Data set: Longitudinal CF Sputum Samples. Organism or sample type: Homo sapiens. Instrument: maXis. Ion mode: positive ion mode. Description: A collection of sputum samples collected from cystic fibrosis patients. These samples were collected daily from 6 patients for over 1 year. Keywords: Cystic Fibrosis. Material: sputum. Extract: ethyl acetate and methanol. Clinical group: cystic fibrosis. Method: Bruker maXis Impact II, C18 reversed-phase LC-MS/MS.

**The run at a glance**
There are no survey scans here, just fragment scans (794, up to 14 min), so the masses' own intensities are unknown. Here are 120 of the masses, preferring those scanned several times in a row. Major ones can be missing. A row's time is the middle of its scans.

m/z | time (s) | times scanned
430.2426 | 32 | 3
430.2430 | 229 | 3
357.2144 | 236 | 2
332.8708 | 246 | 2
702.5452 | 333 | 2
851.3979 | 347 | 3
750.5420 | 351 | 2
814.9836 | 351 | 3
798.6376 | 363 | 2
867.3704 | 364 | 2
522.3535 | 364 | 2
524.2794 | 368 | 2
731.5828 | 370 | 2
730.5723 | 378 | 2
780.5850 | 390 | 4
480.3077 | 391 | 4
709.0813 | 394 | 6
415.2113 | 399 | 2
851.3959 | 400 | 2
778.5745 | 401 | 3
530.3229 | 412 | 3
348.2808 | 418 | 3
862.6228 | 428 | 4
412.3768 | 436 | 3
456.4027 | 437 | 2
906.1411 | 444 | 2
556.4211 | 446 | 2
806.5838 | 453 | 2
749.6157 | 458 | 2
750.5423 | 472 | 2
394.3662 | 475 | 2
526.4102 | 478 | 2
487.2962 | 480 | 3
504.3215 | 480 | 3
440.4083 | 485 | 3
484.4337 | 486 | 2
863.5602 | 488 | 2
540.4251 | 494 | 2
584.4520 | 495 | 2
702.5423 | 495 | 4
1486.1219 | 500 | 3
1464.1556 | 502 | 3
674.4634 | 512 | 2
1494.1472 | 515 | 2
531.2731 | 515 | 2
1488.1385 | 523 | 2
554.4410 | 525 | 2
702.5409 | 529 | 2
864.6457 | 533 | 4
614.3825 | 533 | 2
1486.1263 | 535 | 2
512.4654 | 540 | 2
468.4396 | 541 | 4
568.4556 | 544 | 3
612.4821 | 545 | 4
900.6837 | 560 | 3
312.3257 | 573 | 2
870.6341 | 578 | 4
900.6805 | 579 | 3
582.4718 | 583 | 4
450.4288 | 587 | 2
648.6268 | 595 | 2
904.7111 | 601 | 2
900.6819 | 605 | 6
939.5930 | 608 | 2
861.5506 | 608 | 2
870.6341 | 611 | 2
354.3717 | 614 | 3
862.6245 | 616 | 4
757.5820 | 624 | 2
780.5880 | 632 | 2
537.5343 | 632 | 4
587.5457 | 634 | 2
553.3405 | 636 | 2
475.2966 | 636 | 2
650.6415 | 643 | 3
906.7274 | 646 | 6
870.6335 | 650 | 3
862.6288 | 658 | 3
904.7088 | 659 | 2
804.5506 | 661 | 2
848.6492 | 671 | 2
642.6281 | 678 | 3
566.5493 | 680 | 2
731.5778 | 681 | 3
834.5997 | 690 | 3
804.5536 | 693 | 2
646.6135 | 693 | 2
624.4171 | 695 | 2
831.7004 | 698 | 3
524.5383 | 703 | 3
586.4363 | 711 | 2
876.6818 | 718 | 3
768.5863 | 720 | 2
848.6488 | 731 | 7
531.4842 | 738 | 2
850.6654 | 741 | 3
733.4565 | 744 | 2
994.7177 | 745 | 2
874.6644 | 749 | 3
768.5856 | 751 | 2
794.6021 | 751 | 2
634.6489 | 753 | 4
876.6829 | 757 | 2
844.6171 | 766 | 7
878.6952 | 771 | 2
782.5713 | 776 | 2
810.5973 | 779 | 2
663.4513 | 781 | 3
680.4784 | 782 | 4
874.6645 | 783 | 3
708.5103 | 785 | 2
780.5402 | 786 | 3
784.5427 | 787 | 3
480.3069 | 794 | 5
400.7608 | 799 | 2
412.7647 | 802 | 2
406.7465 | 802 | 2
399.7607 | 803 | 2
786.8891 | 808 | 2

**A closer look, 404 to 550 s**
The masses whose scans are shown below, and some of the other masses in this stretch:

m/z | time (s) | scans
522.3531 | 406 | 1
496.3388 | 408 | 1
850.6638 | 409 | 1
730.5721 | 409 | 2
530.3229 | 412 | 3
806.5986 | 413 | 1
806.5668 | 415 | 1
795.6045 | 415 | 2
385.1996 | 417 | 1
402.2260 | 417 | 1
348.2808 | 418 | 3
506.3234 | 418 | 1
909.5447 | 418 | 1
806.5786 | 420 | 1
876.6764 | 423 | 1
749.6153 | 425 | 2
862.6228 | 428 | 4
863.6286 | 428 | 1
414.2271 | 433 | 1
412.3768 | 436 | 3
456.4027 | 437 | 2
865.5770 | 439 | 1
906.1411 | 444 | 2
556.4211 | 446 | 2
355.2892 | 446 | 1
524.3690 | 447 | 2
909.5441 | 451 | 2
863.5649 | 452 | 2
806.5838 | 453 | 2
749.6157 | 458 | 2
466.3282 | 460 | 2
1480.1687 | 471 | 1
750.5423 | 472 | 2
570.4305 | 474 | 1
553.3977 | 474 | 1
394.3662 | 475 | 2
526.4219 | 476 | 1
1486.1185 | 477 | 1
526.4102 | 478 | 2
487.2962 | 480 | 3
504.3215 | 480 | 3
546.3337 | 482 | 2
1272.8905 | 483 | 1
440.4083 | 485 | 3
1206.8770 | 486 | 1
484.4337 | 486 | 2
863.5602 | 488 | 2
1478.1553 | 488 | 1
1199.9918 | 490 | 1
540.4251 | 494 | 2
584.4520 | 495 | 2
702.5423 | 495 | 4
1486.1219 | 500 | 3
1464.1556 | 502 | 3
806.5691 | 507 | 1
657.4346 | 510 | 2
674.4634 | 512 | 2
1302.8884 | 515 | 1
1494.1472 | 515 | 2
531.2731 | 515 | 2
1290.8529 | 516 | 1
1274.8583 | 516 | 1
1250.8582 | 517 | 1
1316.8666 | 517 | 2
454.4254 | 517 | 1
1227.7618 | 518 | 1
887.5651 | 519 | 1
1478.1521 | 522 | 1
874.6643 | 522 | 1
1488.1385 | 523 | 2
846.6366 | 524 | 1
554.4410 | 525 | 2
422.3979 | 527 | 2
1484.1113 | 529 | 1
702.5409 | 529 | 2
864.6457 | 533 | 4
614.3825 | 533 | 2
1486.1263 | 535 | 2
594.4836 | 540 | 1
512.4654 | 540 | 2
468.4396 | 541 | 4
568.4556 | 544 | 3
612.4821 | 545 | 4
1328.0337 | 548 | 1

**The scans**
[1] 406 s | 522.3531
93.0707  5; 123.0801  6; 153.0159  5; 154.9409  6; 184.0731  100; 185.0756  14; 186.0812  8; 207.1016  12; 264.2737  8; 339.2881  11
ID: Composition C26H53NO7P+; not identified further. Likely class: Glycerophospholipids.
Peak assignments:
- 93.0707 C7H9+
- 123.0801 C8H11O+
- 207.1016 C12H15O3+
- 339.2881 C21H39O3+

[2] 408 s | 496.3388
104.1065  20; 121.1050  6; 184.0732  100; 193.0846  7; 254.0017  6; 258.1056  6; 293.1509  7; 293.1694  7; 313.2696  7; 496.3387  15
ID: LPC 16:0, C24H50NO7P, [M+H]+; lysophosphatidylcholine by its class-specific fragments.
Peak assignments:
- 104.1065 C5H14NO+
- 193.0846 C11H13O3+
- 293.1509 C13H26O5P+
- 496.3387 C24H51NO7P+ (precursor)

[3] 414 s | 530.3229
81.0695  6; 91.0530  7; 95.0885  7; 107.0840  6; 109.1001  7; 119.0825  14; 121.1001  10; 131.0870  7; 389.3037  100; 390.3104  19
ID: Lipid: LPE 22:4 (C27H48NO7P, [M+H]+). The chain is known only by its carbons and double bonds.
Peak assignments:
- 81.0695 C6H9+
- 91.0530 C7H7+
- 107.0840 C8H11+
- 109.1001 C8H13+
- 121.1001 C9H13+
- 389.3037 C25H41O3+
- 390.3104 C21H45NO3P+

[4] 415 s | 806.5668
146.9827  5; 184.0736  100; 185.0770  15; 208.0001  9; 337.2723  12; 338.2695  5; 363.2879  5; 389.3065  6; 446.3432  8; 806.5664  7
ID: Ion C46H81NO8P+, likely [M+H]+ of C46H80NO8P; structure open. Likely class: Glycerophospholipids.
Peak assignments:
- 146.9827 C4H4O4P+
- 208.0001 C5H7NO6P+
- 337.2723 C21H37O3+
- 338.2695 C20H36NO3+
- 363.2879 C23H39O3+
- 806.5664 C46H81NO8P+ (precursor)

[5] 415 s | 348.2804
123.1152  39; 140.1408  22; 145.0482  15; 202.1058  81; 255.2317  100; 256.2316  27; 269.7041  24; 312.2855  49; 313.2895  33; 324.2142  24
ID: Not annotated.

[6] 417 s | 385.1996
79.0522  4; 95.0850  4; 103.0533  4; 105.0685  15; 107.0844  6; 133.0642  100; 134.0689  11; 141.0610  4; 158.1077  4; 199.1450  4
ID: Best ion formula, uncertain: C23H29O5+.
Peak assignments:
- 105.0685 C8H9+
- 107.0844 C8H11+
- 133.0642 C9H9O+

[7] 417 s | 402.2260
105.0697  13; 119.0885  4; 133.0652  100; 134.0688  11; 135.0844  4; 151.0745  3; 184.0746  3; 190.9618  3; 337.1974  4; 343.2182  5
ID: Best ion formula, uncertain: C23H32NO5+. The call may need more than this one scan.
Chance of each structure for C23H28O5 [M+NH4]+:
- C=C(C)C(=O)OCCOc1ccc(C(C)(C)c2ccc(OCCO)cc2)cc1 (in silico), p=11%
- something else, p=89%
Peak assignments:
- 105.0697 C8H9+
- 133.0652 C9H9O+
- 337.1974 C19H29O5+ loss of C4H3N

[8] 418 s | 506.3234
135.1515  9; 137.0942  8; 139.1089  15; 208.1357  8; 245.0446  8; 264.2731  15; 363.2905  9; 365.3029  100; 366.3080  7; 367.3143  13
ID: [M+H]+ of LPE 20:2, C25H48NO7P (rule-based lipid annotation). The chain is known only by its carbons and double bonds.
Peak assignments:
- 137.0942 C9H13O+
- 363.2905 C23H39O3+
- 365.3029 C23H41O3+

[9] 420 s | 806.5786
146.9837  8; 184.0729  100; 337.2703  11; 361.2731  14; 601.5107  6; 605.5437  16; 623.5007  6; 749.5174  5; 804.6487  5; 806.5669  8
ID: Best ion formula, uncertain: C45H86KNO6P+. This ion alone may not settle the call.
Peak assignments:
- 337.2703 C21H37O3+
- 361.2731 C23H37O3+
- 749.5174 C42H79KO6P+ loss of C3H7N

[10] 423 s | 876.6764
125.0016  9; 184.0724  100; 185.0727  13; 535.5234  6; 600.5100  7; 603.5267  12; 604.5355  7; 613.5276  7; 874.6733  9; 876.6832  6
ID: Best ion formula, uncertain: C50H96NNaO7P+. This ion alone may not settle the call.

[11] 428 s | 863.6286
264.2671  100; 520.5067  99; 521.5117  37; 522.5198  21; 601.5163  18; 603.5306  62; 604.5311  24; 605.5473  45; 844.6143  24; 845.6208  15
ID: Probably Hex2Cer 34:1;O2, C46H87NO13, as [M+H]+. The selected precursor is its M+1 isotope peak.

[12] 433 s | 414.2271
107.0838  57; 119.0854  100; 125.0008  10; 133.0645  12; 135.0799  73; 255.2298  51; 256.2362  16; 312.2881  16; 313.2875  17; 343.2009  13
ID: Composition C24H32NO5+; not identified further.
Peak assignments:
- 107.0838 C8H11+
- 119.0854 C9H11+
- 133.0645 C9H9O+
- 135.0799 C9H11O+

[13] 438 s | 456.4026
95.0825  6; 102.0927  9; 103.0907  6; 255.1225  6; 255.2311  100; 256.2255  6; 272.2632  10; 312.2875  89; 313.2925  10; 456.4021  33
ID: Best ion formula, uncertain: C27H54NO4+. This scan alone may not settle the call.
Peak assignments:
- 255.2311 C16H31O2+
- 256.2255 C15H30NO2+
- 312.2875 C19H38NO2+
- 456.4021 C27H54NO4+ (precursor)

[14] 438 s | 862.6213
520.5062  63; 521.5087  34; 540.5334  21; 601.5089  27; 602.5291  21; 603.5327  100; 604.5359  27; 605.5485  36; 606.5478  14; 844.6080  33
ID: Probably Hex2Cer 34:1;O2, C46H87NO13, as [M+H]+.
Peak assignments:
- 520.5062 C34H66NO2+
- 540.5334 C34H70NO3+
- 602.5291 C35H72NO6+
- 603.5327 C39H71O4+
- 605.5485 C39H73O4+
- 606.5478 C38H72NO4+
- 844.6080 C46H86NO12+ loss of H2O

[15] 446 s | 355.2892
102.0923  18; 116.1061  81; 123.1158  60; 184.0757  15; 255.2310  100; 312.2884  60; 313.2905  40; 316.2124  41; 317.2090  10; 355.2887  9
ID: Low-mass fragments fit 102.0923 C5H12NO+.

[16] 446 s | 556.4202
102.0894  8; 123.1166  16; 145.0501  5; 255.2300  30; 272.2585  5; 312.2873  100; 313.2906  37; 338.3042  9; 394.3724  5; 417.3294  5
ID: Ion C31H58NO7+, likely [M+H]+ of C31H57NO7; structure open. This scan alone may not settle the call.
Chance of each structure for C31H57NO7 [M+H]+:
- CCCCCCCCCCCCCC(=O)OCCN1C(C)(C)CC(OC(=O)CCC(=O)OCCO)CC1(C)C (in silico), p=13%
- something else, p=87%
Peak assignments:
- 123.1166 C9H15+
- 145.0501 C6H9O4+
- 255.2300 C16H31O2+
- 272.2585 C16H34NO2+
- 312.2873 C19H38NO2+
- 338.3042 C21H40NO2+

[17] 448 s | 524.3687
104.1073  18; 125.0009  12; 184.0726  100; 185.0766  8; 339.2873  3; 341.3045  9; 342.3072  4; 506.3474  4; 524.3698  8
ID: Level 3: LPC 18:0 | C26H54NO7P | [M+H]+.
Peak assignments:
- 104.1073 C5H14NO+
- 125.0009 C2H6O4P+
- 341.3045 C21H41O3+
- 524.3698 C26H55NO7P+ (precursor)

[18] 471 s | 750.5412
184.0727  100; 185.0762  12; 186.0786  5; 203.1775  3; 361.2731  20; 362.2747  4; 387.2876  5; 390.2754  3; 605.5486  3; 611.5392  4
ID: Composition C43H77NO7P+; not identified further. Likely class: Glycerophospholipids.
Peak assignments:
- 361.2731 C23H37O3+
- 387.2876 C25H39O3+

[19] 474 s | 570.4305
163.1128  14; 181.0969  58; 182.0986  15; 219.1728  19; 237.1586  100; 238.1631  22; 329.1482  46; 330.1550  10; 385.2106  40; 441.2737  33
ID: Best ion formula, uncertain: C34H56N3O4+. This ion alone may not settle the call.
Peak assignments:
- 163.1128 C11H15O+
- 181.0969 C9H13N2O2+
- 219.1728 C15H23O+
- 237.1586 C13H21N2O2+
- 329.1482 C18H21N2O4+
- 385.2106 C22H29N2O4+
- 441.2737 C26H37N2O4+

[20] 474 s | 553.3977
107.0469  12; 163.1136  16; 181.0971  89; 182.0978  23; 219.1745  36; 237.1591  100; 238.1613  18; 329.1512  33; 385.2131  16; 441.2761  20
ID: C34H52N2O4, [M+H]+: Antioxidant 1024 or an isomer (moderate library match). CC(C)(C)c1cc(CCC(=O)NNC(=O)CCc2cc(C(C)(C)C)c(O)c(C(C)(C)C)c2)cc(C(C)(C)C)c1O.
Peak assignments:
- 181.0971 C9H13N2O2+
- 219.1745 C15H23O+
- 237.1591 C13H21N2O2+
- 329.1512 C18H21N2O4+
- 385.2131 C22H29N2O4+
- 441.2761 C26H37N2O4+

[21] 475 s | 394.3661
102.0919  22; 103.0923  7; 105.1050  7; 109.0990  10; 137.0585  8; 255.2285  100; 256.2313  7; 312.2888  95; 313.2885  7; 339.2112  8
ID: Best ion formula, uncertain: C25H48NO2+. This scan alone may not settle the call.
Peak assignments:
- 102.0919 C5H12NO+
- 137.0585 C8H9O2+
- 312.2888 C19H38NO2+ loss of C6H10
- 313.2885 C23H37+

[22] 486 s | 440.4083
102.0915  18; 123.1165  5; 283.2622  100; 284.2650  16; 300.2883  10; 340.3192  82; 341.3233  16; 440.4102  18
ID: Ion C27H54NO3+, likely [M+H]+ of C27H53NO3; structure open. Likely class: Fatty Acyls.
Chance of each structure for C27H53NO3 [M+H]+:
- CCCCCCCCCCCCCCCC(=O)OCCN1C(C)(C)CC(O)CC1(C)C (in silico), p=21%
- something else, p=79%
Peak assignments:
- 102.0915 C5H12NO+
- 123.1165 C9H15+
- 283.2622 C18H35O2+
- 300.2883 C18H38NO2+
- 340.3192 C21H42NO2+
- 440.4102 C27H54NO3+ (precursor)

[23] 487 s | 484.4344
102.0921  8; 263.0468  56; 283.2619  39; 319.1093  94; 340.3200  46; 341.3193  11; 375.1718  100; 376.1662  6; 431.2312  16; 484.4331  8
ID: Best ion formula, uncertain: C29H58NO4+. This scan alone may not settle the call. Some main peaks are unassigned, so the spectrum may be mixed.

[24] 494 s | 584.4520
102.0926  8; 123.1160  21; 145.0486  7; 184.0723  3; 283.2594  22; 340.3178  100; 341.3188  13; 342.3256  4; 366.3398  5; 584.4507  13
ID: Ion C33H62NO7+, likely [M+H]+ of C33H61NO7; structure open. Likely class: Fatty Acyls.
Chance of each structure for C33H61NO7 [M+H]+:
- CCCCCCCCCCCCCCCC(=O)OCCN1C(C)(C)CC(OC(=O)CCC(=O)OCCO)CC1(C)C (in silico), p=19%
- something else, p=81%
Peak assignments:
- 123.1160 C9H15+
- 145.0486 C6H9O4+
- 340.3178 C21H42NO2+
- 584.4507 C33H62NO7+ (precursor)

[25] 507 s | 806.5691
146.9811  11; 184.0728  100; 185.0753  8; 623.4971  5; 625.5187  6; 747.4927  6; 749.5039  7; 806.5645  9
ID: Ion C46H81NO8P+, likely [M+H]+ of C46H80NO8P; structure open. Likely class: Glycerophospholipids.
Peak assignments:
- 747.4927 C43H72O8P+ loss of C3H9N
- 749.5039 C43H74O8P+ loss of C3H7N
- 806.5645 C46H81NO8P+ (precursor)

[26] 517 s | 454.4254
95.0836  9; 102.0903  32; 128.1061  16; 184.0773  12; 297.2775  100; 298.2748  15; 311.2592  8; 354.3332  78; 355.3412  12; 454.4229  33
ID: Ion C28H56NO3+, likely [M+H]+ of C28H55NO3; structure open. Likely class: Fatty Acyls.
Chance of each structure for C28H55NO3 [M+H]+:
- CCCCCCCCCCCCCCCCC(=O)OCCN1C(C)(C)CC(O)CC1(C)C (in silico), p=15%
- something else, p=85%
Peak assignments:
- 102.0903 C5H12NO+
- 128.1061 C7H14NO+
- 297.2775 C19H37O2+
- 298.2748 C18H36NO2+
- 311.2592 C19H35O3+
- 354.3332 C22H44NO2+
- 454.4229 C28H56NO3+ (precursor)

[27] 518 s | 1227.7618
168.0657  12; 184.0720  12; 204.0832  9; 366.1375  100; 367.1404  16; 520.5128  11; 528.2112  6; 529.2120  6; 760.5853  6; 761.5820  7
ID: Best ion formula, uncertain: C60H111N2O23+.
Chance of each structure for C60H110N2O23 [M+H]+:
- Gb4Cer d18:1/16:0, CCCCCCCCCCCCCC=CC(O)C(COC1OC(CO)C(OC2OC(CO)C(OC3OC(CO)C(O)C(OC4OC(CO)C(O)C(O)C4NC(C)=O)C3O)C(O)C2O)C(O)C1O)NC(=O)CCCCCCCCCCCCCCC, p=14%
- GA1 d18:1/16:0, CCCCCCCCCCCCCC=CC(O)C(COC1OC(CO)C(OC2OC(CO)C(OC3OC(CO)C(O)C(OC4OC(CO)C(O)C(O)C4O)C3NC(C)=O)C(O)C2O)C(O)C1O)NC(=O)CCCCCCCCCCCCCCC, p=7%
- GA1 d18:0/28:5, CCCCCCC=CCCCCCCCC(=O)NC(COC1OC(CO)C(OC2OC(CO)C(OC3OC(CO)C(O)C(OC4OC(CO)C(O)C(O)C4O)C3NC(C)=O)C(O)C2O)C(O)C1O)C(O)CCCCCCCCCCCCCCC, p=6%
- GA1 d20:0/14:1, CCCCC=CCCCCCCCC(=O)NC(COC1OC(CO)C(OC2OC(CO)C(OC3OC(CO)C(O)C(OC4OC(CO)C(O)C(O)C4O)C3NC(C)=O)C(O)C2O)C(O)C1O)C(O)CCCCCCCCCCCCCCCCC, p=5%
- Gb4Cer d18:0/16:1, CCCCCCC=CCCCCCCCC(=O)NC(COC1OC(CO)C(OC2OC(CO)C(OC3OC(CO)C(O)C(OC4OC(CO)C(O)C(O)C4NC(C)=O)C3O)C(O)C2O)C(O)C1O)C(O)CCCCCCCCCCCCCCC, p=5%
- something else, p=63%
Peak assignments:
- 168.0657 C8H10NO3+
- 366.1375 C14H24NO10+
- 760.5853 C42H82NO10+

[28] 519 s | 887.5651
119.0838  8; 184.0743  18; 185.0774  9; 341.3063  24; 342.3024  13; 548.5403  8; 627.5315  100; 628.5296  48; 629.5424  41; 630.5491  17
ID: Tentatively the lipid PI 38:4 (C47H83O13P, [M+H]+).
Peak assignments:
- 119.0838 C9H11+
- 341.3063 C21H41O3+
- 627.5315 C41H71O4+

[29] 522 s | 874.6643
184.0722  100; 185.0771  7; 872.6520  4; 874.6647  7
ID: Lipid: PC O-44:7 (C52H92NO7P, [M+H]+).

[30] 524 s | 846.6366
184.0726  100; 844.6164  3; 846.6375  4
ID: Ion C50H89NO7P+, likely [M+H]+ of C50H88NO7P; structure open. Likely class: Glycerophospholipids.

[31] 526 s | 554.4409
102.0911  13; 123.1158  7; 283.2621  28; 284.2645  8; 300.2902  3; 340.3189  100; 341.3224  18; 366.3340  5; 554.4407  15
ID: Composition C32H60NO6+; not identified further. Likely class: Fatty Acyls.
Peak assignments:
- 102.0911 C5H12NO+
- 123.1158 C9H15+
- 283.2621 C18H35O2+
- 340.3189 C21H42NO2+
- 366.3340 C23H44NO2+
- 554.4407 C32H60NO6+ (precursor)

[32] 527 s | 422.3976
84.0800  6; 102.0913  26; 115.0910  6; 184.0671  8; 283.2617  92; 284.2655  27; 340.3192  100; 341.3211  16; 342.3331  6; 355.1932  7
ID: Composition C27H52NO2+; not identified further.
Peak assignments:
- 84.0800 C5H10N+
- 102.0913 C5H12NO+
- 283.2617 C18H35O2+
- 340.3192 C21H42NO2+ loss of C6H10
- 342.3331 C21H44NO2+ loss of C6H8

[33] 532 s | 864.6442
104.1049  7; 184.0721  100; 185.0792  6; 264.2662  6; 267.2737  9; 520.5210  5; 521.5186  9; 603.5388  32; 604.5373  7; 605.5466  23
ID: Lipid PC 42:5 (C50H90NO8P, [M+H]+); chains and positions are not fixed.
Peak assignments:
- 185.0792 C9H13O4+
- 264.2662 C18H34N+
- 604.5373 C35H75NO4P+
- 605.5466 C39H73O4+

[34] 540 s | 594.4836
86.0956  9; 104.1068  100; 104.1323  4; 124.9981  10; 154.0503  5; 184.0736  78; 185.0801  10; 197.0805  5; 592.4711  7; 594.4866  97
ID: Ion C32H69NO6P+, likely [M+H]+ of C32H68NO6P; structure open. Likely class: Glycerophospholipids.
Peak assignments:
- 86.0956 C5H12N+
- 104.1068 C5H14NO+
- 124.9981 C2H6O4P+
- 154.0503 C7H8NO3+
- 594.4866 C32H69NO6P+ (precursor)

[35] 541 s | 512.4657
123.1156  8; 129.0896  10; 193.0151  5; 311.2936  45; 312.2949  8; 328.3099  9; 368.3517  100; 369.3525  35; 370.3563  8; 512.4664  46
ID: Best ion formula, uncertain: C31H62NO4+.
Peak assignments:
- 123.1156 C9H15+
- 129.0896 C7H13O2+
- 311.2936 C20H39O2+
- 368.3517 C23H46NO2+
- 512.4664 C31H62NO4+ (precursor)

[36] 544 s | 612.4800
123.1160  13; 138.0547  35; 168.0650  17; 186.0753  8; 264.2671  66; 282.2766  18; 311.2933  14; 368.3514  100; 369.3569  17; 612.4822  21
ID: Tentatively the lipid HexCer 29:1;O2 (C35H67NO8, [M+H-H2O]+).
Peak assignments:
- 123.1160 C9H15+
- 138.0547 C7H8NO2+
- 168.0650 C8H10NO3+
- 186.0753 C8H12NO4+
- 264.2671 C18H34N+
- 282.2766 C18H36NO+
- 311.2933 C20H39O2+
- 368.3514 C23H46NO2+
- 612.4822 C35H66NO7+ (precursor)

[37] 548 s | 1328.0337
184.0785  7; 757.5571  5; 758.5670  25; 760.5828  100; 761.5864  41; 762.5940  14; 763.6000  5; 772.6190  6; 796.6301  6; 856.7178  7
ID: Best ion formula, uncertain: C72H149N2O14P2+. This ion alone may not settle the call. Some main peaks are unassigned, so the spectrum may be mixed.

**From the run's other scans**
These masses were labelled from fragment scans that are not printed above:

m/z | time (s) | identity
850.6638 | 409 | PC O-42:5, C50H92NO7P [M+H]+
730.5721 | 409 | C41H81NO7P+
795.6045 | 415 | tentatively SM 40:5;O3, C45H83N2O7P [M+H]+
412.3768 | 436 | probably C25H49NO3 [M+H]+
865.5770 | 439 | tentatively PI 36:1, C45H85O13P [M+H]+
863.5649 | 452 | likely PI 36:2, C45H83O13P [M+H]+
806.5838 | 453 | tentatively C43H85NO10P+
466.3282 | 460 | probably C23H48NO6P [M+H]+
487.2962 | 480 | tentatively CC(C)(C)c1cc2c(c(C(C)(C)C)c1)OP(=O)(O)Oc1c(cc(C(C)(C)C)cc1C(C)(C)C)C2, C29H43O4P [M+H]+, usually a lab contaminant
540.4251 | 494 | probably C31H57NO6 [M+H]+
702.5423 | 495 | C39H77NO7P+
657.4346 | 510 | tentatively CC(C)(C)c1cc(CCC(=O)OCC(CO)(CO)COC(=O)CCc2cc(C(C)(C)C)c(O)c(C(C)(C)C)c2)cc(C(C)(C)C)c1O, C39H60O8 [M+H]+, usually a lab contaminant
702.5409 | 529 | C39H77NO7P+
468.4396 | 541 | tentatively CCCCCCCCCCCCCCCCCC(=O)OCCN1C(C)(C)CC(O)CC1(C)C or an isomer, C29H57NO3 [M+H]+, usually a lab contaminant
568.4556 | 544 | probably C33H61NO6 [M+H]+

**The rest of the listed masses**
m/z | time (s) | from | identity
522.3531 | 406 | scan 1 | C26H53NO7P+
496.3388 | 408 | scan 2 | LPC 16:0, C24H50NO7P [M+H]+
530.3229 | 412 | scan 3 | LPE 22:4, C27H48NO7P [M+H]+
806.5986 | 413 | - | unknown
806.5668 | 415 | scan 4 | probably C46H80NO8P [M+H]+
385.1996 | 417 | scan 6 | tentatively C23H29O5+
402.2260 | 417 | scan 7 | tentatively C23H32NO5+
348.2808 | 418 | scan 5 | unknown
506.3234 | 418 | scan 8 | LPE 20:2, C25H48NO7P [M+H]+
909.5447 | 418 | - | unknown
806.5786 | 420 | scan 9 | tentatively C45H86KNO6P+
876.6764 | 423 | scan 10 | tentatively C50H96NNaO7P+
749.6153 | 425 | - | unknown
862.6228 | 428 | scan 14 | likely Hex2Cer 34:1;O2, C46H87NO13 [M+H]+
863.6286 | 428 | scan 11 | perhaps an isotope peak of C46H88NO13+
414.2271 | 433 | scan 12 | C24H32NO5+
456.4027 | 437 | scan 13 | tentatively C27H54NO4+
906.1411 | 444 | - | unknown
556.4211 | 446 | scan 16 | probably C31H57NO7 [M+H]+
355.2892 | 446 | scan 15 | unknown
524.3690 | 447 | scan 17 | LPC 18:0, C26H54NO7P [M+H]+
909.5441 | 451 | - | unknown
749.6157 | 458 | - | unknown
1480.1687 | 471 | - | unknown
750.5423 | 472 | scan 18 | C43H77NO7P+
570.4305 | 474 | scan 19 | tentatively C34H56N3O4+
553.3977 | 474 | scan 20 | tentatively Antioxidant 1024 or an isomer, C34H52N2O4 [M+H]+, usually a lab contaminant
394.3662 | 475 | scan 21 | tentatively C25H48NO2+
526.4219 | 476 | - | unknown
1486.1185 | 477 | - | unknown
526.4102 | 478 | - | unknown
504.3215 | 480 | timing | probably [M+NH4]+ of the molecule that gives 487.2962 (C29H43O4P), usually a lab contaminant
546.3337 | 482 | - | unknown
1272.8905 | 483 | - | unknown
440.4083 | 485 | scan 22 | probably C27H53NO3 [M+H]+
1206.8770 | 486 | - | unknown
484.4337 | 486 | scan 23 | tentatively C29H58NO4+ (the spectrum may be mixed)
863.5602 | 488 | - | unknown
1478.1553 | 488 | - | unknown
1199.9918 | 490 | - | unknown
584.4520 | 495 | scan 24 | probably C33H61NO7 [M+H]+
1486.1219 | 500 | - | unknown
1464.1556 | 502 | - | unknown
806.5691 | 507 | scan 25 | probably C46H80NO8P [M+H]+
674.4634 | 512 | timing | probably [M+NH4]+ of the molecule that gives 657.4346 (C39H60O8), usually a lab contaminant
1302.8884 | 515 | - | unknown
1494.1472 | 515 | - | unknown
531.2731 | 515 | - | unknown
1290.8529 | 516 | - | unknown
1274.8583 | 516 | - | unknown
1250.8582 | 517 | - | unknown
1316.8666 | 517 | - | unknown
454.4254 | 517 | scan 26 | probably C28H55NO3 [M+H]+
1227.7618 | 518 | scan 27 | tentatively C60H111N2O23+
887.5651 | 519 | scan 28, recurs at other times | tentatively PI 38:4, C47H83O13P [M+H]+ (perhaps background, or a peak's tail)
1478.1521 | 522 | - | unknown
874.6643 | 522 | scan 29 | PC O-44:7, C52H92NO7P [M+H]+
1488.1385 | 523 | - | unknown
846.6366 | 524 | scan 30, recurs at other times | probably C50H88NO7P [M+H]+ (perhaps background, or a peak's tail)
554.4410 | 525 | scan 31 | C32H60NO6+
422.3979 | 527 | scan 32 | C27H52NO2+
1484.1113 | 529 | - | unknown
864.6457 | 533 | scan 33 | PC 42:5, C50H90NO8P [M+H]+
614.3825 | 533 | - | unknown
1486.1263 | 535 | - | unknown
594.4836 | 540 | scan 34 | probably C32H68NO6P [M+H]+
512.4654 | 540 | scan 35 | tentatively C31H62NO4+
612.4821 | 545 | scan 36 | tentatively HexCer 29:1;O2, C35H67NO8 [M+H-H2O]+
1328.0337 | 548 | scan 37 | tentatively C72H149N2O14P2+ (the spectrum may be mixed)

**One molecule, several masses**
- At 480 s, 2 masses probably come from one molecule, tentatively CC(C)(C)c1cc2c(c(C(C)(C)C)c1)OP(=O)(O)Oc1c(cc(C(C)(C)C)cc1C(C)(C)C)C2 (C29H43O4P), usually a lab contaminant: 487.2962 [M+H]+ and 504.3215 [M+NH4]+.
- At 510 s, 2 masses probably come from one molecule, tentatively CC(C)(C)c1cc(CCC(=O)OCC(CO)(CO)COC(=O)CCc2cc(C(C)(C)C)c(O)c(C(C)(C)C)c2)cc(C(C)(C)C)c1O (C39H60O8), usually a lab contaminant: 657.4346 [M+H]+ and 674.4634 [M+NH4]+.